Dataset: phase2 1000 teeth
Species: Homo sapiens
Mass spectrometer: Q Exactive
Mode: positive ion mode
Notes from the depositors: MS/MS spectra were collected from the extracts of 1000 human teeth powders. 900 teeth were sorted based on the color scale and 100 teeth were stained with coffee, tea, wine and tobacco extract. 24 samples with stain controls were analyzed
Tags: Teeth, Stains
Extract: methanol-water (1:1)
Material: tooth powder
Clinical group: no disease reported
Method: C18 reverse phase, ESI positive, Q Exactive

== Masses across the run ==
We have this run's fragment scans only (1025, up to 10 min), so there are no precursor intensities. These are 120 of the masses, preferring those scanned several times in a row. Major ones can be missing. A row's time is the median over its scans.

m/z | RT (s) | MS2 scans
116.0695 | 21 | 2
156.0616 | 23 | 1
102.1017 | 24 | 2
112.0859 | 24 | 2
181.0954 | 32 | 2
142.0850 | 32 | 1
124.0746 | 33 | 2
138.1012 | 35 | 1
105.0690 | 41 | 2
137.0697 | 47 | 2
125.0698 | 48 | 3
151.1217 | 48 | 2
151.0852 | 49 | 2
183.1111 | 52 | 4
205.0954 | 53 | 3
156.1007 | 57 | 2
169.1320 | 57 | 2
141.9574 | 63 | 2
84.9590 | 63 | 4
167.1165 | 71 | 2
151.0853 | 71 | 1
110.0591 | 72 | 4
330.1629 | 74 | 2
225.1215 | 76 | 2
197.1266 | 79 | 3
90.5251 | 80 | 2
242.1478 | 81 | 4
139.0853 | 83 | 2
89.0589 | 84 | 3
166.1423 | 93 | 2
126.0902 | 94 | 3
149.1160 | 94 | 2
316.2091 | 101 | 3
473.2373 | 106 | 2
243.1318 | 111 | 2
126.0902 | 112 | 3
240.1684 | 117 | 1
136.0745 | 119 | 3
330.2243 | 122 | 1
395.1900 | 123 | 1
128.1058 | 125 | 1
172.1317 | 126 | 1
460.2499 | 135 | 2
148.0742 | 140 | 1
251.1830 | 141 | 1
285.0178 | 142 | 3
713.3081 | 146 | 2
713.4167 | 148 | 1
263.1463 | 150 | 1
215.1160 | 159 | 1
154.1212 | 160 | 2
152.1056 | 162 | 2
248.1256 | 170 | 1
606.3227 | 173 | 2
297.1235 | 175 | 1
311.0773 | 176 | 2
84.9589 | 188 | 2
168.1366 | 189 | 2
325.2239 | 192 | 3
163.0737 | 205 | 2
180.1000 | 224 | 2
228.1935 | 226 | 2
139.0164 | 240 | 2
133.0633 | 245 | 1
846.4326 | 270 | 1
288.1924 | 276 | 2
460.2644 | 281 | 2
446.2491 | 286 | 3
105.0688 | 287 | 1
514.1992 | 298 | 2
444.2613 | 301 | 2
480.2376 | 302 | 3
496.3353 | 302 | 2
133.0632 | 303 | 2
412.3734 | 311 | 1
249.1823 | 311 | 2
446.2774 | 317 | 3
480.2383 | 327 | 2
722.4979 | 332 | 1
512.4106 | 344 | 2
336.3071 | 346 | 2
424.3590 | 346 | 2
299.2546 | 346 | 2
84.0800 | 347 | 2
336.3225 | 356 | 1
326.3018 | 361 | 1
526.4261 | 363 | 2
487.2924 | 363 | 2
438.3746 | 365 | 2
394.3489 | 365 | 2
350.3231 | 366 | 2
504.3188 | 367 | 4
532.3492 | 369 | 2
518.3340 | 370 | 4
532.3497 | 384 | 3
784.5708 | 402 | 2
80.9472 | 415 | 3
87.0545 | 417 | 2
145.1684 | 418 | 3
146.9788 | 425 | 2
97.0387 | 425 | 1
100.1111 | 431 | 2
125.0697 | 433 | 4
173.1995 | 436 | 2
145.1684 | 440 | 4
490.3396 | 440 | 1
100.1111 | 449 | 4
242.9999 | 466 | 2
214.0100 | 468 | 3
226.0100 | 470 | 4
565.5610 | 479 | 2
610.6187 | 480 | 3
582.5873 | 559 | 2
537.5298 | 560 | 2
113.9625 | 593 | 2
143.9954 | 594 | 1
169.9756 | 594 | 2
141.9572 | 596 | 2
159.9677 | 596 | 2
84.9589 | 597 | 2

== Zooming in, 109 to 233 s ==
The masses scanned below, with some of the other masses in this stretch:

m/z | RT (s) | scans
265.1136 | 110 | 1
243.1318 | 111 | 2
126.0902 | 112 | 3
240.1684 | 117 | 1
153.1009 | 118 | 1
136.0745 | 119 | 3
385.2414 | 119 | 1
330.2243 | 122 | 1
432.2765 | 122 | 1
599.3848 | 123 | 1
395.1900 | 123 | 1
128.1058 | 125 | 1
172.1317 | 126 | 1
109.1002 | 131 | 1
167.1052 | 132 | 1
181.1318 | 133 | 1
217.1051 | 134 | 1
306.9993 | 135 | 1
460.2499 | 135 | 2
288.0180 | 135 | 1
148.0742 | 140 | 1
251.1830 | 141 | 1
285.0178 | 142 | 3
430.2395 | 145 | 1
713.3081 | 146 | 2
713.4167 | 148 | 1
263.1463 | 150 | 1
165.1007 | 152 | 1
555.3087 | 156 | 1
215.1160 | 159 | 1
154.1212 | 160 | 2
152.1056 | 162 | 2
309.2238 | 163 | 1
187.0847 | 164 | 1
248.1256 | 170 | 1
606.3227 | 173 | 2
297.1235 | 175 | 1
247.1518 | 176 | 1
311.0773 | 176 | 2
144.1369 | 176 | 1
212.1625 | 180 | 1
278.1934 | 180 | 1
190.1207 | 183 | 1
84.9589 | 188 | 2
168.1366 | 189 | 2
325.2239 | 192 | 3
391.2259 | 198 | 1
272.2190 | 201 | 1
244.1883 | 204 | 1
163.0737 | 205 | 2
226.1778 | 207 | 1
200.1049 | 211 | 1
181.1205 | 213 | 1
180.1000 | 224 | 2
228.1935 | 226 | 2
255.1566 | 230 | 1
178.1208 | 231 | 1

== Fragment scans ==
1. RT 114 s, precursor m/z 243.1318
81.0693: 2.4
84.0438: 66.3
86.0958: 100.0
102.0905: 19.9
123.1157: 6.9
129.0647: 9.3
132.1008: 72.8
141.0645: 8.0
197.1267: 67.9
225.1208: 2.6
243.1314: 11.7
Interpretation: Ion C11H19N2O4+, likely [M+H]+ of C11H18N2O4; structure open. Class: Carboxylic acids and derivatives.
Annotated peaks:
  84.0438 C4H6NO+ (loss of C7H13NO3)
  86.0958 C5H12N+ (loss of C6H7NO4)
  102.0905 C5H12NO+ (loss of C6H7NO3)
  123.1157 C9H15+ (loss of C2H4N2O4)
  129.0647 C5H9N2O2+ (loss of C6H10O2)
  132.1008 C6H14NO2+ (loss of C5H5NO2)
  141.0645 C6H9N2O2+ (loss of C5H10O2)
  197.1267 C10H17N2O2+ (loss of CH2O2)
  243.1314 C11H19N2O4+ precursor
Candidates for C11H18N2O4 [M+H]+, with the chance of each:
  7% 3-(5-butan-2-yl-3,6-dioxopiperazin-2-yl)propanoic acid, CCC(C)C1NC(=O)C(CCC(=O)O)NC1=O
  6% PyroglutamylIsoleucine, CCC(C)C(NC(=O)C1CCC(=O)N1)C(=O)O
  5% Pyroglutamylleucine, CC(C)CC(NC(=O)C1CCC(=O)N1)C(=O)O
  82% none of these

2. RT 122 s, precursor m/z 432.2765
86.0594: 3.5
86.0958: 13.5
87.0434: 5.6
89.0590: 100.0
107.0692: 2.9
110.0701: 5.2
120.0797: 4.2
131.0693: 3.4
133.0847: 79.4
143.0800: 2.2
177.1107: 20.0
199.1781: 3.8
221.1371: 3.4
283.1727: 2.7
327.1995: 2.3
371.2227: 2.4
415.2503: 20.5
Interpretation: [M+NH4]+ of C18H38O10, probably Nonaethylene glycol, OCCOCCOCCOCCOCCOCCOCCOCCOCCO. Class: Organooxygen compounds.
Annotated peaks:
  87.0434 C4H7O2+
  89.0590 C4H9O2+ (*CCOCCO)
  133.0847 C6H13O3+ (*CCOCCOCCO)
  177.1107 C8H17O4+ (*CCOCCOCCOCCO)
  415.2503 C18H39O10+ (loss of NH3)
Candidates for C18H38O10 [M+NH4]+, with the chance of each:
  87% Nonaethylene glycol, OCCOCCOCCOCCOCCOCCOCCOCCOCCO
  13% none of these

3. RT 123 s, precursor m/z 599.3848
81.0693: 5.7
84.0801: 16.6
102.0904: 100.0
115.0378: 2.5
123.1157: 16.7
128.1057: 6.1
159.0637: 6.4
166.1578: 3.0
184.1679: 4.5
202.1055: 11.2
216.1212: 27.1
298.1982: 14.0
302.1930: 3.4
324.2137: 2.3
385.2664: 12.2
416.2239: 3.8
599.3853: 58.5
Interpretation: Small ions: 123.1157 C9H15+, 84.0801 C5H10N+, 81.0693 C6H9+. Commonly read as 84.0801 (lysine or pipecolate immonium), though other structures fit. No confident formula. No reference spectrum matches.

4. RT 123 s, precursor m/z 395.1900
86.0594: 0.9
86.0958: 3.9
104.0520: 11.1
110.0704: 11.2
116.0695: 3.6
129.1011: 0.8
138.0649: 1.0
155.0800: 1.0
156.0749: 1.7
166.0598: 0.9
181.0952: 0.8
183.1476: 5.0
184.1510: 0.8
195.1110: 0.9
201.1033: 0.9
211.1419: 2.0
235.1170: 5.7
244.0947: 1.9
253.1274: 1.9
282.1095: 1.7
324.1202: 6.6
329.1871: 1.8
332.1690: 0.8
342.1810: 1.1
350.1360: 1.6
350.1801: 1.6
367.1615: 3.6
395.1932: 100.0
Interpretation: Small ions: 156.0749 C6H10N3O2+, 116.0695 C5H10NO2+, 86.0958 C5H12N+, 86.0594 C4H8NO+. Commonly read as 86.0958 (leucine or isoleucine immonium), though other structures fit. No confident formula. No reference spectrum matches.

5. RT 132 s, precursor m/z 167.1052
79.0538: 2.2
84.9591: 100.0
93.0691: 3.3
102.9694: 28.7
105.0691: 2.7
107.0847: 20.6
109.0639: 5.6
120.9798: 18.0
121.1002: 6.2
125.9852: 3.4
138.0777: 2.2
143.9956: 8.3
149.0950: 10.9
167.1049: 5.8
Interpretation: Tentative composition C10H15O2+. Some main peaks are unassigned, so the spectrum may be mixed.

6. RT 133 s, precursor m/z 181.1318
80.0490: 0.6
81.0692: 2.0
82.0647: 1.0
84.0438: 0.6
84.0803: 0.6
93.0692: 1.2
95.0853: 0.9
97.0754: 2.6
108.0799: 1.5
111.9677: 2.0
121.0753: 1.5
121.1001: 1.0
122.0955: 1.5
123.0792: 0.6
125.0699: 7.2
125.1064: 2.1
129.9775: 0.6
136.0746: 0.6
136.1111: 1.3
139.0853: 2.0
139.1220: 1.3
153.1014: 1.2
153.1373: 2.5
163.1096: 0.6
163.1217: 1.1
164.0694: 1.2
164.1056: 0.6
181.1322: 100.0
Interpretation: Ion C10H17N2O+, likely [M+H]+ of C10H16N2O; structure open.
Annotated peaks:
  80.0490 C5H6N+ (loss of C5H11NO)
  81.0692 C6H9+ (loss of C4H8N2O)
  82.0647 C5H8N+ (loss of C5H9NO)
  84.0438 C4H6NO+ (loss of C6H11N)
  84.0803 C5H10N+ (loss of C5H7NO)
  93.0692 C7H9+ (loss of C3H8N2O)
  95.0853 C7H11+ (loss of C3H6N2O)
  97.0754 C5H9N2+ (loss of C5H8O)
  108.0799 C7H10N+ (loss of C3H7NO)
  121.0753 C7H9N2+ (loss of C3H8O)
  121.1001 C9H13+ (loss of CH4N2O)
  122.0955 C8H12N+ (loss of C2H5NO)
  123.0792 C8H11O+ (loss of C2H6N2)
  125.0699 C6H9N2O+ (loss of C4H8)
  125.1064 C7H13N2+ (loss of C3H4O)
  136.0746 C8H10NO+ (loss of C2H7N)
  136.1111 C9H14N+ (loss of CH3NO)
  139.0853 C7H11N2O+ (loss of C3H6)
  139.1220 C8H15N2+ (loss of C2H2O)
  153.1014 C8H13N2O+ (loss of C2H4)
  153.1373 C9H17N2+ (loss of CO)
  163.1217 C10H15N2+ (loss of H2O)
  164.1056 C10H14NO+ (loss of NH3)
  181.1322 C10H17N2O+ precursor

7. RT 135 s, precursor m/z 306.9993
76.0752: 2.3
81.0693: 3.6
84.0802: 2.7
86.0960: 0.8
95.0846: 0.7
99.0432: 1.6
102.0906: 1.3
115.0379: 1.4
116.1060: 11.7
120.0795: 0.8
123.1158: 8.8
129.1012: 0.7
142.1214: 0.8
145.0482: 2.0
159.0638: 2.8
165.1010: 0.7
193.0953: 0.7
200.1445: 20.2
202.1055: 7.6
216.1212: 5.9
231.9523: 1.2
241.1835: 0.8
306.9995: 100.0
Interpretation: Small ions: 84.0802 C5H10N+, 81.0693 C6H9+, 76.0752 C3H10NO+. No confident formula. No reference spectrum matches.

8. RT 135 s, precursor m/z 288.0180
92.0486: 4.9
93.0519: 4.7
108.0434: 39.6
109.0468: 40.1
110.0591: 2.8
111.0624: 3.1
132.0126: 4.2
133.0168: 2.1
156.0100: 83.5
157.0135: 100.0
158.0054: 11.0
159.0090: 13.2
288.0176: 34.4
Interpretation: [M+H]+ of C10H10ClN3O3S, probably Cc1onc(NS(=O)(=O)c2ccc(N)cc2)c1Cl.
Annotated peaks:
  92.0486 C6H6N+ (*c1ccc(N)cc1)
  108.0434 C6H6NO+ (loss of C4H5ClN2O2S)
  156.0100 C6H6NO2S+ (*S(=O)(=O)c1ccc(N)cc1)
  159.0090 C6H7O3S+ (loss of C4H4ClN3)
  288.0176 C10H11ClN3O3S+ precursor
Candidates for C10H10ClN3O3S [M+H]+, with the chance of each:
  73% Cc1onc(NS(=O)(=O)c2ccc(N)cc2)c1Cl
  27% none of these

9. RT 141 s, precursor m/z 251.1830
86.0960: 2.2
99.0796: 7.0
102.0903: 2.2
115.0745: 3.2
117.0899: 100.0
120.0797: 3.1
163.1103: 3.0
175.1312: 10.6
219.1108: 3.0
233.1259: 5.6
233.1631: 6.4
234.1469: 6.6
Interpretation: Tentative composition C12H27O5+. A better scan would help confirm this.
Annotated peaks:
  99.0796 C6H11O+
  117.0899 C6H13O2+ (loss of C6H14O3)
  175.1312 C9H19O3+ (loss of C3H8O2)
Candidates for C12H26O5 [M+H]+, with the chance of each:
  7% Tetrapropylene glycol, CC(O)COC(C)COC(C)COC(C)CO
  3% CC(O)COC(C)COCC(C)OCC(C)O
  90% none of these

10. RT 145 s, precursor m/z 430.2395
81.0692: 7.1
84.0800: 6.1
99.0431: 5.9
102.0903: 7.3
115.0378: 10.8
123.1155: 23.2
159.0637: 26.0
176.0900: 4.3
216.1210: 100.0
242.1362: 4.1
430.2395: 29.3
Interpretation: [M+H]+ of C21H35NO8, probably COC(=O)CCC(=O)OCCN1C(C)(C)CC(OC(=O)CCC(=O)OC)CC1(C)C.
Annotated peaks:
  81.0692 C6H9+
  84.0800 C5H10N+ tetrahydropyridinium (piperidine type)
  99.0431 C5H7O2+
  102.0903 C5H12NO+
  115.0378 C5H7O3+ (*C(=O)CCC(=O)OC)
  123.1155 C9H15+
  159.0637 C7H11O4+ (*CCOC(=O)CCC(=O)OC)
  176.0900 C7H14NO4+
  216.1210 C10H18NO4+
  242.1362 C12H20NO4+ (loss of C9H16O4)
  430.2395 C21H36NO8+ precursor
Candidates for C21H35NO8 [M+H]+, with the chance of each:
  78% COC(=O)CCC(=O)OCCN1C(C)(C)CC(OC(=O)CCC(=O)OC)CC1(C)C
  22% none of these

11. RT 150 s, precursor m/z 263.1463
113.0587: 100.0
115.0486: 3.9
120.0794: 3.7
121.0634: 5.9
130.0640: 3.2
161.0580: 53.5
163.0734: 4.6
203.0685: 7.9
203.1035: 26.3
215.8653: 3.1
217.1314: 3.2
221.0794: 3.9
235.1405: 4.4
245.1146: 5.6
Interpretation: Ion C12H23O6+, likely [M+H]+ of C12H22O6; structure open.
Annotated peaks:
  113.0587 C6H9O2+ (loss of C6H14O4)
  121.0634 C8H9O+
  161.0580 C10H9O2+
  163.0734 C10H11O2+
Candidates for C12H22O6 [M+H]+, with the chance of each:
  22% CC=CC(=O)OCCOCCOCCOCCO
  13% O=C(OCCOCCOCCOCCO)C1CC1 (in silico)
  8% C=C(C)C(=O)OCCOCCOCCOCCO
  57% none of these

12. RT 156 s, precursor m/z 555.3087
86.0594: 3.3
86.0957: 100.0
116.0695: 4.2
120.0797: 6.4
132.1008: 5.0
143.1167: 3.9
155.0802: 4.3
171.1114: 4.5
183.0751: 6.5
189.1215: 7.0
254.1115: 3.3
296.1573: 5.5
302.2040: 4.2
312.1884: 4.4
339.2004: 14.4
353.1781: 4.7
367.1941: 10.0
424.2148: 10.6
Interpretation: Ion C25H43N6O8+, likely [M+H]+ of C25H42N6O8; structure open.
Annotated peaks:
  86.0957 C5H12N+
  116.0695 C5H10NO2+
  120.0797 C8H10N+
  132.1008 C6H14NO2+
  155.0802 C7H11N2O2+
  171.1114 C8H15N2O2+
  183.0751 C8H11N2O3+
  189.1215 C8H17N2O3+
  296.1573 C14H22N3O4+
  302.2040 C14H28N3O4+
  312.1884 C15H26N3O4+
  353.1781 C16H25N4O5+
  367.1941 C17H27N4O5+ (loss of C8H16N2O3)
  424.2148 C19H30N5O6+ (loss of C6H13NO2)

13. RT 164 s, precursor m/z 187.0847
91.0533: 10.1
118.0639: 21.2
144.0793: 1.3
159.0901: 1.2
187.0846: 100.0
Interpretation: Ion C11H11N2O+, likely [M+H]+ of C11H10N2O; structure open.
Annotated peaks:
  91.0533 C7H7+ (loss of C4H4N2O)
  118.0639 C8H8N+ (loss of C3H3NO)
  144.0793 C10H10N+ (loss of HNCO)
  159.0901 C10H11N2+ (loss of CO)
  187.0846 C11H11N2O+ precursor
Candidates for C11H10N2O [M+H]+, with the chance of each:
  42% 4-benzylidene-2-methyl-1H-imidazol-5-one, CC1=NC(=Cc2ccccc2)C(=O)N1
  4% 2-methyl-3H-cycloocta[d]pyrimidin-4-one, Cc1nc2c(c(=O)[nH]1)C=CC=CC=C2
  54% none of these

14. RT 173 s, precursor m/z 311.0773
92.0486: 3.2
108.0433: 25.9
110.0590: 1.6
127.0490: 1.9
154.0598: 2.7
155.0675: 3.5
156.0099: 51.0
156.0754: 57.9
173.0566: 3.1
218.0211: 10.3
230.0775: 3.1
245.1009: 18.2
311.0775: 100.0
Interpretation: [M+H]+ of C12H14N4O4S, probably Sulfadimethoxine, COc1cc(NS(=O)(=O)c2ccc(N)cc2)nc(OC)n1. Class: Benzene and substituted derivatives.
Annotated peaks:
  92.0486 C6H6N+ (*c1ccc(N)cc1)
  108.0433 C6H6NO+
  154.0598 C6H8N3O2+ (*Nc1cc(OC)nc(OC)n1)
  156.0099 C6H6NO2S+ (*S(=O)(=O)c1ccc(N)cc1)
  156.0754 C6H10N3O2+ (*Nc1cc(OC)nc(OC)n1)
  218.0211 C6H8N3O4S+ (*S(=O)(=O)Nc1cc(OC)nc(OC)n1)
  245.1009 C12H13N4O2+ (loss of H2O2S)
  311.0775 C12H15N4O4S+ precursor
Candidates for C12H14N4O4S [M+H]+, with the chance of each:
  79% Sulfadimethoxine, COc1cc(NS(=O)(=O)c2ccc(N)cc2)nc(OC)n1
  9% sulphamoprine, COc1cc(OC)nc(NS(=O)(=O)c2ccc(N)cc2)n1
  5% Sulfadoxine, COc1ncnc(NS(=O)(=O)c2ccc(N)cc2)c1OC
  7% none of these

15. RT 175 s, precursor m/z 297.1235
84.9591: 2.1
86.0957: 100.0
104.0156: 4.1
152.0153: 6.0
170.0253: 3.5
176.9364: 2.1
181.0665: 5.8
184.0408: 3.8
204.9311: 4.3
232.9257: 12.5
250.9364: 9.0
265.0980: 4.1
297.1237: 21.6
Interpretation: Tentative composition C17H17N2O3+. Another ion of the same compound would help confirm this.

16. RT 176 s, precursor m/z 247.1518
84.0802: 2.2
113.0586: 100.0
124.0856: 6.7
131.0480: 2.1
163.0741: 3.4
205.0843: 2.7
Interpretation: Ion C12H23O5+, likely [M+H]+ of C12H22O5; structure open.
Annotated peaks:
  113.0586 C6H9O2+ (loss of C6H14O3)
Candidates for C12H22O5 [M+H]+, with the chance of each:
  10% 2-[2-(2-ethoxyethoxy)ethoxy]ethyl 2-methylprop-2-enoate, C=C(C)C(=O)OCCOCCOCCOCC
  3% 2-[2-(2-ethoxyethoxy)ethoxy]ethyl cyclopropanecarboxylate, CCOCCOCCOCCOC(=O)C1CC1
  87% none of these

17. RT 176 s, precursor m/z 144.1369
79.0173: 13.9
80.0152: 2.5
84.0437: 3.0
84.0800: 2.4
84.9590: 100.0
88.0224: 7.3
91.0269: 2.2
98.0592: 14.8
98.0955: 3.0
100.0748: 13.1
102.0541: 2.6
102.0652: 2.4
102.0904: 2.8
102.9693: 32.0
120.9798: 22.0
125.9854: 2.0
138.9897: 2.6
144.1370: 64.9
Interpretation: Tentative composition C8H18NO+. A better scan would help confirm this. Some main peaks are unassigned, so the spectrum may be mixed.

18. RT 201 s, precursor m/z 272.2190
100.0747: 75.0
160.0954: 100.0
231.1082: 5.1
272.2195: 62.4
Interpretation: Ion C15H30NO3+, likely [M+H]+ of C15H29NO3; structure open.
Annotated peaks:
  100.0747 C5H10NO+ (loss of C10H20O2)
  160.0954 C7H14NO3+ (loss of C8H16)
  272.2195 C15H30NO3+ precursor
Candidates for C15H29NO3 [M+H]+, with the chance of each:
  8% octyl 5-acetamidopentanoate, CCCCCCCCOC(=O)CCCCNC(C)=O
  3% octan-2-yl 5-acetamidopentanoate, CCCCCCC(C)OC(=O)CCCCNC(C)=O
  89% none of these

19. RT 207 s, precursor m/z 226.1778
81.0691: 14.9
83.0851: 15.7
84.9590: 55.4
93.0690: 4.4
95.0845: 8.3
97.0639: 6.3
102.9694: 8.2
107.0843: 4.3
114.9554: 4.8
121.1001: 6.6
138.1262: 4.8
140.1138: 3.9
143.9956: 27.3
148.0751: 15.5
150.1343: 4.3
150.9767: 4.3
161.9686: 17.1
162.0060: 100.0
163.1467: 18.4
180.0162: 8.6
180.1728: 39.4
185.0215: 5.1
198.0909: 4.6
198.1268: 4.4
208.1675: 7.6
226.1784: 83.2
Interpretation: Tentative composition C13H24NO2+.

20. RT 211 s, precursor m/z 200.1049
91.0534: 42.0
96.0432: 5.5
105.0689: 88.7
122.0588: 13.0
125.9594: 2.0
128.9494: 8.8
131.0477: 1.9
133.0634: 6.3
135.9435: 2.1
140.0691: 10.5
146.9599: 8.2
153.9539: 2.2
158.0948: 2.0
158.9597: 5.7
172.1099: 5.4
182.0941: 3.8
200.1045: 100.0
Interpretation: Ion C13H14NO+, likely [M+H]+ of C13H13NO; structure open.
Annotated peaks:
  91.0534 C7H7+ (loss of C6H7NO)
  96.0432 C5H6NO+ (loss of C8H8)
  105.0689 C8H9+ (loss of C5H5NO)
  122.0588 C7H8NO+ (loss of C6H6)
  133.0634 C9H9O+ (loss of C4H5N)
  172.1099 C12H14N+ (loss of CO)
  182.0941 C13H12N+ (loss of H2O)
  200.1045 C13H14NO+ precursor
Candidates for C13H13NO [M+H]+, with the chance of each:
  33% 3-phenyl-1-(1H-pyrrol-2-yl)propan-1-one, O=C(CCc1ccccc1)c1ccc[nH]1
  4% 3-Phenyl-1-(pyrrol-1-yl)propan-1-one, O=C(CCc1ccccc1)n1cccc1
  63% none of these

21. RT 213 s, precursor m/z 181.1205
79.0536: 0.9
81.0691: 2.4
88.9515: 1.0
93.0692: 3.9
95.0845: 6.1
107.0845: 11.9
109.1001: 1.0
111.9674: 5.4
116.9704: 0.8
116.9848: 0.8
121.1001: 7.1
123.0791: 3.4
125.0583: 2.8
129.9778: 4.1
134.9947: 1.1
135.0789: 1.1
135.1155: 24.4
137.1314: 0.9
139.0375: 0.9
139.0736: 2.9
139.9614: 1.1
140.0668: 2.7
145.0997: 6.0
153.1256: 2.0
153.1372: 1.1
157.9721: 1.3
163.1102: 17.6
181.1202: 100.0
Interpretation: [M+H]+ of C11H16O2; best candidate, uncertain: Dihydroactinidiolide, CC1(C)CCCC2(C)OC(=O)C=C12. Class: Benzofurans.
Annotated peaks:
  81.0691 C6H9+ (loss of C5H8O2)
  93.0692 C7H9+ (loss of C4H8O2)
  95.0845 C7H11+ (loss of C4H6O2)
  107.0845 C8H11+ (loss of C3H6O2)
  121.1001 C9H13+ (loss of C2H4O2)
  123.0791 C8H11O+ (loss of C3H6O)
  125.0583 C7H9O2+ (loss of C4H8)
  135.0789 C9H11O+ (loss of C2H6O)
  135.1155 C10H15+ (loss of CH2O2)
  139.0736 C8H11O2+ (loss of C3H6)
  145.0997 C11H13+ (loss of 2 H2O)
  153.1256 C10H17O+ (loss of CO)
  163.1102 C11H15O+ (loss of H2O)
  181.1202 C11H17O2+ precursor
Candidates for C11H16O2 [M+H]+, with the chance of each:
  64% Dihydroactinidiolide, CC1(C)CCCC2(C)OC(=O)C=C12
  36% none of these

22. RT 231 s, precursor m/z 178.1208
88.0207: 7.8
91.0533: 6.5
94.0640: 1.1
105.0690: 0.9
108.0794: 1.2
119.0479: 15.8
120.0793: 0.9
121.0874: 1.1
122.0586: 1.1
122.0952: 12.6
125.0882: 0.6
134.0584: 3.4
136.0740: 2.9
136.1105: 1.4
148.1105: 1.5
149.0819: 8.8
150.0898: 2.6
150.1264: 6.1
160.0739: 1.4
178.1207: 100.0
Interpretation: Neutral losses: C3H6 to 136.0740. Small ions: 150.1264 C10H16N+, 148.1105 C10H14N+, 136.1105 C9H14N+, 122.0952 C8H12N+, 120.0793 C8H10N+, 108.0794 C7H10N+, 105.0690 C8H9+, 94.0640 C6H8N+, 91.0533 C7H7+. Commonly read as 91.0533 (benzyl or tropylium), though other structures fit. No confident formula. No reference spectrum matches.

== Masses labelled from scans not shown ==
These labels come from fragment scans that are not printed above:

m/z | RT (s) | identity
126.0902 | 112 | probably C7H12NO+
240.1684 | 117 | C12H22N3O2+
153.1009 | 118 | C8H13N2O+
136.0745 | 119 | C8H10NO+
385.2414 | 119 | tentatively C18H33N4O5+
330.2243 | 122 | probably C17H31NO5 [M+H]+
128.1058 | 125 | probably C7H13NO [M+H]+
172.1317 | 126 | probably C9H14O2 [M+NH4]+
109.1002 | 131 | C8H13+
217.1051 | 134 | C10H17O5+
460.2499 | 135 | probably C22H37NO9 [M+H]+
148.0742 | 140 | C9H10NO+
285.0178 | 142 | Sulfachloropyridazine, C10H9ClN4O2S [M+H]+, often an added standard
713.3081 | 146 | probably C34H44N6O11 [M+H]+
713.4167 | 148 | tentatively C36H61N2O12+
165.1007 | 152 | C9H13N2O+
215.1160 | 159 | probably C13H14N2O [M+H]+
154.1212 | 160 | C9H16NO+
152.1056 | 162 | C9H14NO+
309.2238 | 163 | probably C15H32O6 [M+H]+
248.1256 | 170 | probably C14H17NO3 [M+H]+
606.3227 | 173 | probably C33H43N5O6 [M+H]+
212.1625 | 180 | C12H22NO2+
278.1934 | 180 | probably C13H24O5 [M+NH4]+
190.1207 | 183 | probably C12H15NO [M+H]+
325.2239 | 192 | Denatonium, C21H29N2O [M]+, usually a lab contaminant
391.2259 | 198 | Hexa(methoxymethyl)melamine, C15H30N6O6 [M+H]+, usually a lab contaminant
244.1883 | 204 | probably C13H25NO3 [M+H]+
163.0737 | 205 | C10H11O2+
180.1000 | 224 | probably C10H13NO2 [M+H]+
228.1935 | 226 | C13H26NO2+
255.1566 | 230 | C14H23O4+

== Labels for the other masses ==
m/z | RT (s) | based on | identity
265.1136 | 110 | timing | probably [M+Na]+ of the molecule that gives 243.1318 (C11H18N2O4)
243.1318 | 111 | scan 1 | probably C11H18N2O4 [M+H]+
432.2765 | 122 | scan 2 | likely Nonaethylene glycol, C18H38O10 [M+NH4]+, usually a lab contaminant
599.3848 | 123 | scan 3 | unknown
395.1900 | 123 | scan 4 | unknown
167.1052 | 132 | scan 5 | tentatively C10H15O2+ (the spectrum may be mixed)
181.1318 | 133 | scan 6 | probably C10H16N2O [M+H]+
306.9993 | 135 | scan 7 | unknown
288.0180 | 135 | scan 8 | likely Cc1onc(NS(=O)(=O)c2ccc(N)cc2)c1Cl, C10H10ClN3O3S [M+H]+, often an added standard
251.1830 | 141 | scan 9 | tentatively C12H27O5+
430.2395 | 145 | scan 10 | likely COC(=O)CCC(=O)OCCN1C(C)(C)CC(OC(=O)CCC(=O)OC)CC1(C)C, C21H35NO8 [M+H]+, usually a lab contaminant
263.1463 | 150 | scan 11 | probably C12H22O6 [M+H]+
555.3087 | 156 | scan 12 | probably C25H42N6O8 [M+H]+
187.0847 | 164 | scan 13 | probably C11H10N2O [M+H]+
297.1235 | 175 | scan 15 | tentatively C17H17N2O3+
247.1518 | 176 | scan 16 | probably C12H22O5 [M+H]+
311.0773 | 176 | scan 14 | likely Sulfadimethoxine, C12H14N4O4S [M+H]+, often an added standard
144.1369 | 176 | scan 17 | tentatively C8H18NO+ (the spectrum may be mixed)
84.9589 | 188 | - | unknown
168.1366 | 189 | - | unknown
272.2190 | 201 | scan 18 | probably C15H29NO3 [M+H]+
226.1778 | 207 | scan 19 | tentatively C13H24NO2+
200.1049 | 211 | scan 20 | probably C13H13NO [M+H]+
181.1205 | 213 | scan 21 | tentatively Dihydroactinidiolide, C11H16O2 [M+H]+
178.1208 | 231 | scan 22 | unknown

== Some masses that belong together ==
- At 111 s, 2 masses probably come from one molecule, C11H18N2O4: 243.1318 [M+H]+ and 265.1136 [M+Na]+.